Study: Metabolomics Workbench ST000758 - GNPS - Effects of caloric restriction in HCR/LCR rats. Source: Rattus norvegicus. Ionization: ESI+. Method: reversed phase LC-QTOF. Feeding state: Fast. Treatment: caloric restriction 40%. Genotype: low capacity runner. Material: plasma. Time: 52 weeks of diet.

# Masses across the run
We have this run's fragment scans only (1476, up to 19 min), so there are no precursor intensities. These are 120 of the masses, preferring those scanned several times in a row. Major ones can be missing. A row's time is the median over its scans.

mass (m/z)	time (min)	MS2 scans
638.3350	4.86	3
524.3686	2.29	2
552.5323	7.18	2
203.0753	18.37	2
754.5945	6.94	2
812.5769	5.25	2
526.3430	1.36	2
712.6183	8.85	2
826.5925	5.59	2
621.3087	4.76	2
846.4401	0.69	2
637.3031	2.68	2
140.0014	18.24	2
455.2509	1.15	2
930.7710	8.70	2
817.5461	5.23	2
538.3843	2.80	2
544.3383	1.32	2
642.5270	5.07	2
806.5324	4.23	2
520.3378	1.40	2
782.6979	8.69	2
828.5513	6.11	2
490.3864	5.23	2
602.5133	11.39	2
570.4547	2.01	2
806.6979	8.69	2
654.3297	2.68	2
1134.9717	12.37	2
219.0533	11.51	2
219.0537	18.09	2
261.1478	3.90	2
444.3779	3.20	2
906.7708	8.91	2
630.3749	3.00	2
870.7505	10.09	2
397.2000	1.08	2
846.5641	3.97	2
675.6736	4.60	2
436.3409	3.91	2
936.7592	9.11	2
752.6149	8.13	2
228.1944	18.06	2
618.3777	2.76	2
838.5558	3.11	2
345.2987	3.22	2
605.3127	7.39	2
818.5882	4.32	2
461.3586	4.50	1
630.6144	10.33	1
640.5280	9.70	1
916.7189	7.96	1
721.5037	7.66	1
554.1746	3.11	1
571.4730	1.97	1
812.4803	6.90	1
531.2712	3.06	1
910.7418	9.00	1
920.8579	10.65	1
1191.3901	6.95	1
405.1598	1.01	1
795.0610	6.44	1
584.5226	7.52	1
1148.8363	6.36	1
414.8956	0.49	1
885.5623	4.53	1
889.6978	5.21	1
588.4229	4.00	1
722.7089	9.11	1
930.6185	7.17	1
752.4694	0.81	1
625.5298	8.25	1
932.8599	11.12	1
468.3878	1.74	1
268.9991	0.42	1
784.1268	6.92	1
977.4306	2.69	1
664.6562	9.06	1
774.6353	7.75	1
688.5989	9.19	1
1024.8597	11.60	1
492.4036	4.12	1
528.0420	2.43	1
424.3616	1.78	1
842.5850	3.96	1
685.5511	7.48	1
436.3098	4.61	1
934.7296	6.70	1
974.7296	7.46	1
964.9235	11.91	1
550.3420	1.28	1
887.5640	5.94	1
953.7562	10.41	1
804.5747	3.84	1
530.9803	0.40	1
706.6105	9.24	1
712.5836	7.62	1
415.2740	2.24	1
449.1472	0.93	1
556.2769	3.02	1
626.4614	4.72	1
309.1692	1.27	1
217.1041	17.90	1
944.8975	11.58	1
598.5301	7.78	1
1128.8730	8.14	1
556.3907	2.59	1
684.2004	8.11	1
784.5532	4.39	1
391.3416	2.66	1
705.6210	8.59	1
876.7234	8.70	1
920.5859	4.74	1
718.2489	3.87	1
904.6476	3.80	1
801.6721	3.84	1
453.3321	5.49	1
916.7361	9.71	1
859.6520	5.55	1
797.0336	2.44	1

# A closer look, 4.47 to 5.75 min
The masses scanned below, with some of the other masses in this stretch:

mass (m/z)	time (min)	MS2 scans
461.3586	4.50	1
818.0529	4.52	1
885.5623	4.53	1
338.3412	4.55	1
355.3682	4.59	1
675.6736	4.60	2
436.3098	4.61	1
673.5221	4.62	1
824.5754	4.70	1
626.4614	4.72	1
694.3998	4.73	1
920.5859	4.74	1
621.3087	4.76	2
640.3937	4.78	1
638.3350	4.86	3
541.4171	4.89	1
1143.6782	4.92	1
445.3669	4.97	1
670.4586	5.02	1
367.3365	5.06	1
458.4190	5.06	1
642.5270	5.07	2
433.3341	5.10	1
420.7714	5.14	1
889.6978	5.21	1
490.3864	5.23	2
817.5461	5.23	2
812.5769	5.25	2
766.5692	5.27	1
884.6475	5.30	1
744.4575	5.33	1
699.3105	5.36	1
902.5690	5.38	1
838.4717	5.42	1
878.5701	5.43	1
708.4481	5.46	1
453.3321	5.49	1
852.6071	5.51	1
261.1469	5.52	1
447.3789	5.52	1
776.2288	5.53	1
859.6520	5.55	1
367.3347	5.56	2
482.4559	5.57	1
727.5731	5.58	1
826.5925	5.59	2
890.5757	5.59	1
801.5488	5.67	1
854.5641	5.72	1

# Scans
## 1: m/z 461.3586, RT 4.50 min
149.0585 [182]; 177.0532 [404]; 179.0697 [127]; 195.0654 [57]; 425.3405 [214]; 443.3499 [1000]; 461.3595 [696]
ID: Ion formula C29H49O4+; adduct and structure open. (p = 0.99). Likely class: Prenol lipids.
Possible structures for C29H48O4 [M+H]+ (probability):
- Cc1c(C)c2c(c(C(=O)O)c1O)CCC(C)(CCCC(C)CCCC(C)CCCC(C)C)O2, p=27%
- Cc1c(O)c(C)c(C(=O)O)c2c1CCC(C)(CCCC(C)CCCC(C)CCCC(C)C)O2, p=23%
- Cc1c(O)c(C(=O)O)c(C)c2c1CCC(C)(CCCC(C)CCCC(C)CCCC(C)C)O2 (in silico), p=5%
- CCCCCCCCCCCCCCCCC1(C)CCc2c(c(C)c(C)c(O)c2C(=O)O)O1, p=4%
- not listed, p=41%
Annotated peaks:
- m/z 461.3595 C29H49O4+ (precursor)
- m/z 443.3499 C29H47O3+ (loss of H2O)
- m/z 425.3405 C29H45O2+ (loss of 2 H2O)
- m/z 195.0654 C10H11O4+
- m/z 179.0697 C10H11O3+
- m/z 177.0532 C10H9O3+
- m/z 149.0585 C9H9O2+

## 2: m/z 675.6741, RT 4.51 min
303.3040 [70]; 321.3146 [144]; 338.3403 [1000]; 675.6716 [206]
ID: Ion formula C44H87N2O2+; adduct and structure open. (p = 0.98). Likely class: Fatty Acyls.
Annotated peaks:
- m/z 675.6716 C44H87N2O2+ (precursor)
- m/z 338.3403 C22H44NO+
- m/z 321.3146 C22H41O+
- m/z 303.3040 C22H39+

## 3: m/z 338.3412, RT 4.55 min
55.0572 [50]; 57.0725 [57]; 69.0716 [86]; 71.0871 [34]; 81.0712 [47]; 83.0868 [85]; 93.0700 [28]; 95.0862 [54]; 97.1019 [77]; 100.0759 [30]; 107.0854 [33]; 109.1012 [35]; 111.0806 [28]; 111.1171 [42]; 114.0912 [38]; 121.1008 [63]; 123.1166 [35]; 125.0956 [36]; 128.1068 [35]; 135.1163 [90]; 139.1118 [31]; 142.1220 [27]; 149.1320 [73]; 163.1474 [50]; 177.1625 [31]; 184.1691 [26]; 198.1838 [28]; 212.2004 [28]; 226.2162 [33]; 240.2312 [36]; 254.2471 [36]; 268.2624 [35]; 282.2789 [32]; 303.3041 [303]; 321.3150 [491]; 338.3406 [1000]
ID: FA 22:1 amide, C22H43NO, [M+H]+ (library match). Belongs to fatty acid amide.
Annotated peaks:
- m/z 338.3406 C22H44NO+ (precursor)
- m/z 321.3150 C22H41O+ (loss of NH3)
- m/z 303.3041 C22H39+ (loss of H2O + NH3)
- m/z 254.2471 C16H32NO+ (loss of C6H12)
- m/z 240.2312 C15H30NO+ (loss of C7H14)
- m/z 226.2162 C14H28NO+
- m/z 212.2004 C13H26NO+
- m/z 198.1838 C12H24NO+
- m/z 184.1691 C11H22NO+
- m/z 177.1625 C13H21+
- m/z 163.1474 C12H19+
- m/z 149.1320 C11H17+
- m/z 142.1220 C8H16NO+
- m/z 139.1118 C9H15O+
- m/z 135.1163 C10H15+
- m/z 128.1068 C7H14NO+
- m/z 125.0956 C8H13O+
- m/z 123.1166 C9H15+
- m/z 121.1008 C9H13+
- m/z 114.0912 C6H12NO+
- m/z 111.1171 C8H15+
- m/z 111.0806 C7H11O+
- m/z 109.1012 C8H13+
- m/z 107.0854 C8H11+
- m/z 100.0759 C5H10NO+
- m/z 97.1019 C7H13+
- m/z 95.0862 C7H11+
- m/z 93.0700 C7H9+
- m/z 83.0868 C6H11+

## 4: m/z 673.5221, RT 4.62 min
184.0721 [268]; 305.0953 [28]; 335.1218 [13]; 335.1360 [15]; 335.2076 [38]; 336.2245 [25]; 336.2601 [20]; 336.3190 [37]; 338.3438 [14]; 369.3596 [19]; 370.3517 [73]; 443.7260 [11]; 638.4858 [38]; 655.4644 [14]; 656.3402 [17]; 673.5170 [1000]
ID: SM 32:2;O2, C37H73N2O6P, [M+H]+; sphingomyelin by its class-specific fragments.
Annotated peaks:
- m/z 638.4858 C37H69NO5P+ (loss of H2O + NH3)
- m/z 338.3438 C22H44NO+
- m/z 335.2076 C15H32N2O4P+
- m/z 335.1360 C13H24N2O6P+
- m/z 184.0721 C5H15NO4P+

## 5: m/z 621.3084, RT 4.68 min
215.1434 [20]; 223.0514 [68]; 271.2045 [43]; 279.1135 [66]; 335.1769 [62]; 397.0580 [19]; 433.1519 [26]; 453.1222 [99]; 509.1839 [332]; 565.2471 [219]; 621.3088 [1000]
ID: C33H51O7P2+; most likely C33H50O7P2 as [M+H]+. No structure assigned. (p = 0.94). Likely class: Benzene and substituted derivatives.
Annotated peaks:
- m/z 621.3088 C33H51O7P2+ (precursor)
- m/z 565.2471 C29H43O7P2+ (loss of C4H8)
- m/z 509.1839 C25H35O7P2+
- m/z 453.1222 C21H27O7P2+
- m/z 433.1519 C19H31O7P2+
- m/z 397.0580 C17H19O7P2+
- m/z 271.2045 C19H27O+
- m/z 223.0514 C11H12O3P+
- m/z 215.1434 C15H19O+

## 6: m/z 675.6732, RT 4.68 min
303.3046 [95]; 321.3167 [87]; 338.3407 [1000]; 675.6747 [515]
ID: Appears at about the same time as scan 3, and together they fit one molecule, C22H43NO, as [M+H]+ there and [2M+H]+ here. So this ion is probably C44H87N2O2+.
Annotated peaks:
- m/z 675.6747 C44H87N2O2+ (precursor)
- m/z 338.3407 C22H44NO+
- m/z 321.3167 C22H41O+
- m/z 303.3046 C22H39+

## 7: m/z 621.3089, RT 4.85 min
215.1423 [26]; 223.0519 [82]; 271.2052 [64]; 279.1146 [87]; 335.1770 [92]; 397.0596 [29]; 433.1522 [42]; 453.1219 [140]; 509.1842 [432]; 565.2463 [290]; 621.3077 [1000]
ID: C33H51O7P2+; most likely C33H50O7P2 as [M+H]+. No structure assigned. (p = 0.95). Likely class: Benzene and substituted derivatives.
Annotated peaks:
- m/z 621.3077 C33H51O7P2+ (precursor)
- m/z 565.2463 C29H43O7P2+ (loss of C4H8)
- m/z 509.1842 C25H35O7P2+
- m/z 453.1219 C21H27O7P2+
- m/z 433.1522 C19H31O7P2+
- m/z 397.0596 C17H19O7P2+
- m/z 271.2052 C19H27O+
- m/z 223.0519 C11H12O3P+
- m/z 215.1423 C15H19O+

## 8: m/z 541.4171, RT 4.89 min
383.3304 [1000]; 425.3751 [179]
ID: Ranked ion formulas (unconfirmed): C30H57N2O6+, score 0.17.

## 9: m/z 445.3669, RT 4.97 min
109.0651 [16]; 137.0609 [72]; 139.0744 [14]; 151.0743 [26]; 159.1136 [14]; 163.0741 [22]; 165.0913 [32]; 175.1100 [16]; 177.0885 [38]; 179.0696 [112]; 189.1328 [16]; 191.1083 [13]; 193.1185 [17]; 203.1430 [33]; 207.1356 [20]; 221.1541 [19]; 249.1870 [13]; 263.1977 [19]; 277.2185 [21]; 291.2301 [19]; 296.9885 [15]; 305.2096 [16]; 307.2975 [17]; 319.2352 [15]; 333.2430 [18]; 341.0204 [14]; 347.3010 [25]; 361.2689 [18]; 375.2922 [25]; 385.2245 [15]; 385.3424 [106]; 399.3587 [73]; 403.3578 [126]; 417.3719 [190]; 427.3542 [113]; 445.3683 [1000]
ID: Ion formula C29H49O3+; adduct and structure open. (p = 0.97). Likely class: Prenol lipids.
Annotated peaks:
- m/z 445.3683 C29H49O3+ (precursor)
- m/z 427.3542 C29H47O2+ (loss of H2O)
- m/z 417.3719 C28H49O2+ (loss of CO)
- m/z 403.3578 C27H47O2+ (loss of C2H2O)
- m/z 375.2922 C24H39O3+ (loss of C5H10)
- m/z 333.2430 C21H33O3+
- m/z 307.2975 C21H39O+
- m/z 305.2096 C19H29O3+
- m/z 291.2301 C19H31O2+
- m/z 221.1541 C14H21O2+
- m/z 203.1430 C14H19O+
- m/z 179.0696 C10H11O3+
- m/z 165.0913 C10H13O2+
- m/z 163.0741 C10H11O2+
- m/z 151.0743 C9H11O2+
- m/z 139.0744 C8H11O2+
- m/z 137.0609 C8H9O2+
- m/z 109.0651 C7H9O+

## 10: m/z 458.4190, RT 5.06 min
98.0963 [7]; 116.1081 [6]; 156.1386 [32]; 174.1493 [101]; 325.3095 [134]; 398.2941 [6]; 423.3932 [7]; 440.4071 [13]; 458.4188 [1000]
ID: C27H56NO4+; most likely C27H55NO4 as [M+H]+. No structure assigned. (p = 0.94). Likely class: Fatty Acyls.
Possible structures for C27H55NO4 [M+H]+ (probability):
- CCCCCCCCCCCCCCCCCC(=O)OC(C)CN(CC(C)O)CC(C)O (in silico), p=10%
- not listed, p=90%
Annotated peaks:
- m/z 458.4188 C27H56NO4+ (precursor)
- m/z 440.4071 C27H54NO3+ (loss of H2O)
- m/z 325.3095 C21H41O2+
- m/z 174.1493 C9H20NO2+
- m/z 156.1386 C9H18NO+
- m/z 116.1081 C6H14NO+
- m/z 98.0963 C6H12N+

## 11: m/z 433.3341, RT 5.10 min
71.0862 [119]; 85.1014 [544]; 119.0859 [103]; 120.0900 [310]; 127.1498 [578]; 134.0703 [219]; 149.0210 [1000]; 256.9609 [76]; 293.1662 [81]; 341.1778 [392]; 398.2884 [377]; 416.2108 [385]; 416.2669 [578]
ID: Fragments with one fitting formula: 119.0859 C9H11+, 85.1014 C6H13+, 71.0862 C5H11+.

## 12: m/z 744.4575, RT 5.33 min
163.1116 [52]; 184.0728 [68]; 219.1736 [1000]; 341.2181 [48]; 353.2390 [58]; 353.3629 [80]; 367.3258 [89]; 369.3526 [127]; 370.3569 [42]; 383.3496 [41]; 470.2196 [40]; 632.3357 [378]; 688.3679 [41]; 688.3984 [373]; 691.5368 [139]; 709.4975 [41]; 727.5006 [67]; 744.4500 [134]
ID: Precursor loses C4H8 to 688.3984. Ranked ion formulas (unconfirmed): C42H67NO8P+, score 0.11.

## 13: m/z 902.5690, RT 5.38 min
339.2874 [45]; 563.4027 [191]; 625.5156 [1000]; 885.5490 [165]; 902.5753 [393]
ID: phosphatidylinositol; PI 38:5; C47H81O13P; [M+NH4]+.
Annotated peaks:
- m/z 902.5753 C47H85NO13P+ (precursor)
- m/z 885.5490 C47H82O13P+ (loss of NH3)
- m/z 339.2874 C21H39O3+

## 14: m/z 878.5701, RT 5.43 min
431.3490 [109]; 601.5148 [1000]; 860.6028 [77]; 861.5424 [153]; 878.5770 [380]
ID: Fragments are those of a phosphatidylinositol. Mass fits PI 36:3, C45H81O13P, as [M+NH4]+.
Annotated peaks:
- m/z 878.5770 C45H85NO13P+ (precursor)
- m/z 861.5424 C45H82O13P+ (loss of NH3)
- m/z 431.3490 C28H47O3+

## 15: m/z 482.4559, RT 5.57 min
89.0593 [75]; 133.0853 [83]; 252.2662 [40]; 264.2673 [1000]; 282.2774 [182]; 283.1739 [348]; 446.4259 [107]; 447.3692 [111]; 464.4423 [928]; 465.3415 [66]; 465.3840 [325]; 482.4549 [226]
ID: Cer 18:1;O2/12:0, C30H59NO3, [M+H]+; ceramide by its class-specific fragments.
Annotated peaks:
- m/z 482.4549 C30H60NO3+ (precursor)
- m/z 282.2774 C18H36NO+
- m/z 264.2673 C18H34N+

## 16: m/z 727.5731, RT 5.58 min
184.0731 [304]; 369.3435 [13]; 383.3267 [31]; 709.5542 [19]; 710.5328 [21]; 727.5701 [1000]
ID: SM 36:3;O2, C41H79N2O6P, [M+H]+; sphingomyelin by its class-specific fragments. Sum composition; the individual chains are not resolved.
Annotated peaks:
- m/z 727.5701 C41H80N2O6P+ (precursor)
- m/z 383.3267 C22H43N2O3+
- m/z 184.0731 C5H15NO4P+

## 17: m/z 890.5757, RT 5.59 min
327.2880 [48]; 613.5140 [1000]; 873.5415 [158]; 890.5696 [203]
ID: C46H85NO13P+; most likely C46H81O13P as [M+NH4]+. No structure assigned. (p = 0.99). Likely class: Glycerophospholipids.
Annotated peaks:
- m/z 890.5696 C46H85NO13P+ (precursor)
- m/z 327.2880 C20H39O3+

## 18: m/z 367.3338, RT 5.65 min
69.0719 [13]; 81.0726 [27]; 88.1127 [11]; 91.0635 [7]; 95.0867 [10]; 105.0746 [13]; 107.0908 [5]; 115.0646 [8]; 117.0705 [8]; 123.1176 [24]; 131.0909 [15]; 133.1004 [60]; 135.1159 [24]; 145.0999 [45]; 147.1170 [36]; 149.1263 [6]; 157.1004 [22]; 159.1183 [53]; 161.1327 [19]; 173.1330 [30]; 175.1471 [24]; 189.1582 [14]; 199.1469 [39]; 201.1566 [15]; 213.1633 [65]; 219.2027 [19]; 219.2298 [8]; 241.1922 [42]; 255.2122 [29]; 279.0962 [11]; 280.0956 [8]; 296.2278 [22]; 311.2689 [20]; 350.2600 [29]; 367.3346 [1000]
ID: Ion formula C27H43+; adduct and structure open. (p = 0.98). Likely class: Steroids and steroid derivatives.
Possible structures for C27H46O2 [M+H-2H2O]+ (probability):
- 22R-hydroxycholesterol (LMST01010086), CC(C)CCC(O)C(C)C1CCC2C3CC=C4CC(O)CCC4(C)C3CCC12C, p=15%
- 26-hydroxycholesterol, CC(CO)CCCC(C)C1CCC2C3CC=C4CC(O)CCC4(C)C3CCC12C, p=4%
- not listed, p=81%
Annotated peaks:
- m/z 367.3346 C27H43+ (precursor)
- m/z 255.2122 C19H27+
- m/z 213.1633 C16H21+
- m/z 199.1469 C15H19+
- m/z 175.1471 C13H19+
- m/z 173.1330 C13H17+
- m/z 161.1327 C12H17+
- m/z 157.1004 C12H13+
- m/z 147.1170 C11H15+
- m/z 145.0999 C11H13+
- m/z 135.1159 C10H15+
- m/z 133.1004 C10H13+
- m/z 123.1176 C9H15+
- m/z 117.0705 C9H9+
- m/z 95.0867 C7H11+

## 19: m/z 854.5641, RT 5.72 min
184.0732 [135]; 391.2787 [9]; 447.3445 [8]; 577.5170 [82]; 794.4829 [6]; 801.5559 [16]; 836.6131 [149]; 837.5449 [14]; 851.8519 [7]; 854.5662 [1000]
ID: Lipid: PC 42:10 (C50H80NO8P, [M+H]+).
Annotated peaks:
- m/z 854.5662 C50H81NO8P+ (precursor)
- m/z 837.5449 C50H78O8P+ (loss of NH3)
- m/z 577.5170 C37H69O4+
- m/z 447.3445 C28H47O4+
- m/z 184.0732 C5H15NO4P+

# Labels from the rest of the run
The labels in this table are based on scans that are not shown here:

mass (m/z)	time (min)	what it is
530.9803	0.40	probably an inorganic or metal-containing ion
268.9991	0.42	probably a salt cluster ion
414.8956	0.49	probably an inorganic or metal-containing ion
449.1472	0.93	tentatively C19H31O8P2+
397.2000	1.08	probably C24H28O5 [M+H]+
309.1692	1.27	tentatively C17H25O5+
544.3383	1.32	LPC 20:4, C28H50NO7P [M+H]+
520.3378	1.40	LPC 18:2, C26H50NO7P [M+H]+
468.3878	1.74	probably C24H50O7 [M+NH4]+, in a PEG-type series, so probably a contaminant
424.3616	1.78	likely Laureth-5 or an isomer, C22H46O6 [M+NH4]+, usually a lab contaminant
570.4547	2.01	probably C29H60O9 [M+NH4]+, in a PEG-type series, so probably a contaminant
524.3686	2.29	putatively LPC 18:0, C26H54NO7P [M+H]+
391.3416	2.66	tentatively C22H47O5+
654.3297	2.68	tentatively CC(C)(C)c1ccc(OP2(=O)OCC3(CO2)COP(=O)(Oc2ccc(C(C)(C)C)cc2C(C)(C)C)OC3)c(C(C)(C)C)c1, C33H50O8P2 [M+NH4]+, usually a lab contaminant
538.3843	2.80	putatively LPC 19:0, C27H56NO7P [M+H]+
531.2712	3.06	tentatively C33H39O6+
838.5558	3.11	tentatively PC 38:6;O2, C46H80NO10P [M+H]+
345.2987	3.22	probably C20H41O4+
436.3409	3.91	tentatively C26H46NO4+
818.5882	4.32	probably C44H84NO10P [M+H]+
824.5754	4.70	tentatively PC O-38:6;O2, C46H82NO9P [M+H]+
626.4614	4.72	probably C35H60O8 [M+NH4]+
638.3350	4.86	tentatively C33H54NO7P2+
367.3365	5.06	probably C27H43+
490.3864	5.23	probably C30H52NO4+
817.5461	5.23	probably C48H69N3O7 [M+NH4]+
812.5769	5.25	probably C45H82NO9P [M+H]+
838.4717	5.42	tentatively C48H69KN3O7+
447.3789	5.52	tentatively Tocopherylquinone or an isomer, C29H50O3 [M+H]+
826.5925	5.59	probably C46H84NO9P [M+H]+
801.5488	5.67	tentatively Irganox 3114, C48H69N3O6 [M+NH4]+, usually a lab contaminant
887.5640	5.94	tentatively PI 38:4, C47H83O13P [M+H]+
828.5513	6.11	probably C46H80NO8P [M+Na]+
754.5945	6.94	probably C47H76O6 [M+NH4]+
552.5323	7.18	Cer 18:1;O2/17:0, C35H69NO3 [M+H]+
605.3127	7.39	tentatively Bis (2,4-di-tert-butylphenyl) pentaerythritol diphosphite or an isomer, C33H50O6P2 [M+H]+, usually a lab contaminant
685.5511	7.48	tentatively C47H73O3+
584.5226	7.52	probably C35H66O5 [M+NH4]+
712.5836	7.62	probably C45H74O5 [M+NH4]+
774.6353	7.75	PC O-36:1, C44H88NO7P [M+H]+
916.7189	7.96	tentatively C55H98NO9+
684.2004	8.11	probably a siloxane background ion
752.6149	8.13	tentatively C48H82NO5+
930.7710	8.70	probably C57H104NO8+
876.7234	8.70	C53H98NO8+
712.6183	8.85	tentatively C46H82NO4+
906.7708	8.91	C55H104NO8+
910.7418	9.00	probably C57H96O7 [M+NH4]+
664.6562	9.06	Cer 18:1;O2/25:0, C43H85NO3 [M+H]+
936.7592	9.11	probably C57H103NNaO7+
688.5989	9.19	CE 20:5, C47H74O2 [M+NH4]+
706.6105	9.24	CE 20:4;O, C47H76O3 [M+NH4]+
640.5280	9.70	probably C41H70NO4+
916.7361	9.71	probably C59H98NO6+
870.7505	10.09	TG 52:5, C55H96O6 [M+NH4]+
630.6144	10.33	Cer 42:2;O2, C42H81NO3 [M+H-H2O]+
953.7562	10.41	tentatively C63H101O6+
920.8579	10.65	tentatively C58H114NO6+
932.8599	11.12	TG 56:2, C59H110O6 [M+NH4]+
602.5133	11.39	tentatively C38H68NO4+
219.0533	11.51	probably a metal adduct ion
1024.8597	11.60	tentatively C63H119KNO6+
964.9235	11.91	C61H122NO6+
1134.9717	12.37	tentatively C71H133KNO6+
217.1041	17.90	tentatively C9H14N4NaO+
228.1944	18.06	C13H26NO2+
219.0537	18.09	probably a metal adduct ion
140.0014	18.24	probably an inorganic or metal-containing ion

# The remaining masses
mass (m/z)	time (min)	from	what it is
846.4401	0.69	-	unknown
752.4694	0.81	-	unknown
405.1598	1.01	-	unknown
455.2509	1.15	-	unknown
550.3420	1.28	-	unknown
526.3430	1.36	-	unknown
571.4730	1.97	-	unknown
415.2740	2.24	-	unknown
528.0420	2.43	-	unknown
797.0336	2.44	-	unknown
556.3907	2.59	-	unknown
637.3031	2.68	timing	probably [M+H]+ of the molecule that gives 654.3297 (C33H50O8P2), usually a lab contaminant
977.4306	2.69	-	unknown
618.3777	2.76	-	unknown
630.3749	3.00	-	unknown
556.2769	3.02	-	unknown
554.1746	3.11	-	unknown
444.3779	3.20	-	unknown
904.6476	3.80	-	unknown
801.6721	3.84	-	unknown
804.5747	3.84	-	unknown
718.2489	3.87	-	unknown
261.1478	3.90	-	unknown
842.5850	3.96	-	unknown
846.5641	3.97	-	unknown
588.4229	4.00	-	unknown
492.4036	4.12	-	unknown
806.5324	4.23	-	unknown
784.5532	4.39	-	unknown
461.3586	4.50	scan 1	C29H49O4+
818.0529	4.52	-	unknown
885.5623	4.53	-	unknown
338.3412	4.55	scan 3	putatively FA 22:1 amide, C22H43NO [M+H]+, usually a lab contaminant
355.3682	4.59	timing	probably [M+NH4]+ of the molecule that gives 338.3412 (putatively FA 22:1 amide), usually a lab contaminant
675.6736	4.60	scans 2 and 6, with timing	probably [2M+H]+ of the molecule that gives 338.3412 (putatively FA 22:1 amide), usually a lab contaminant
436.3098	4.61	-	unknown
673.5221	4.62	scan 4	SM 32:2;O2, C37H73N2O6P [M+H]+
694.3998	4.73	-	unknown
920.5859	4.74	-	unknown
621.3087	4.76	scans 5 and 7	probably C33H50O7P2 [M+H]+
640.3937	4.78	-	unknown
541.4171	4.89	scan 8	unknown
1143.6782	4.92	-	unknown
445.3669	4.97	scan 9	C29H49O3+
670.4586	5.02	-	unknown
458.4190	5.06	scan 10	probably C27H55NO4 [M+H]+
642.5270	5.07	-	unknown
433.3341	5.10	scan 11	unknown
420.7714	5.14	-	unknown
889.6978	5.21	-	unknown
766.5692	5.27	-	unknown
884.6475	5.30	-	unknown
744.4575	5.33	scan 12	unknown
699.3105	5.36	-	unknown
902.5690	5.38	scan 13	PI 38:5, C47H81O13P [M+NH4]+
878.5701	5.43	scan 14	PI 36:3, C45H81O13P [M+NH4]+
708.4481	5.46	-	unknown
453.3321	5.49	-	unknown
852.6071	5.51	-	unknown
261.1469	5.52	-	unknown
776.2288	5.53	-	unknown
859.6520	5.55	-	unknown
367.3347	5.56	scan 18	C27H43+
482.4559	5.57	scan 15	Cer 18:1;O2/12:0, C30H59NO3 [M+H]+
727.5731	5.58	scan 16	SM 36:3;O2, C41H79N2O6P [M+H]+
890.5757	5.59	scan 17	probably C46H81O13P [M+NH4]+
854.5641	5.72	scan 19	PC 42:10, C50H80NO8P [M+H]+
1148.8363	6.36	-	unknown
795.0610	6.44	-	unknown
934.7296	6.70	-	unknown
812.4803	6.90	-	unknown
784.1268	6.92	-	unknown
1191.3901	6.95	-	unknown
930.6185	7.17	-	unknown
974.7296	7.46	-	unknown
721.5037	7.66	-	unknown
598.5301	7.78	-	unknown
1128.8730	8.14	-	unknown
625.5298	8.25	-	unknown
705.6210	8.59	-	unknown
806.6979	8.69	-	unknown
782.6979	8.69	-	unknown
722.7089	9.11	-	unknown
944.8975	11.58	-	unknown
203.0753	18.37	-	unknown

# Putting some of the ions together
- At 2.68 min, 2 masses probably come from one molecule, tentatively CC(C)(C)c1ccc(OP2(=O)OCC3(CO2)COP(=O)(Oc2ccc(C(C)(C)C)cc2C(C)(C)C)OC3)c(C(C)(C)C)c1 (C33H50O8P2), usually a lab contaminant: 654.3297 [M+NH4]+ and 637.3031 [M+H]+.
- At 4.55 min, 3 masses probably come from one molecule, putatively FA 22:1 amide (C22H43NO), usually a lab contaminant: 338.3412 [M+H]+, 355.3682 [M+NH4]+ and 675.6736 [2M+H]+.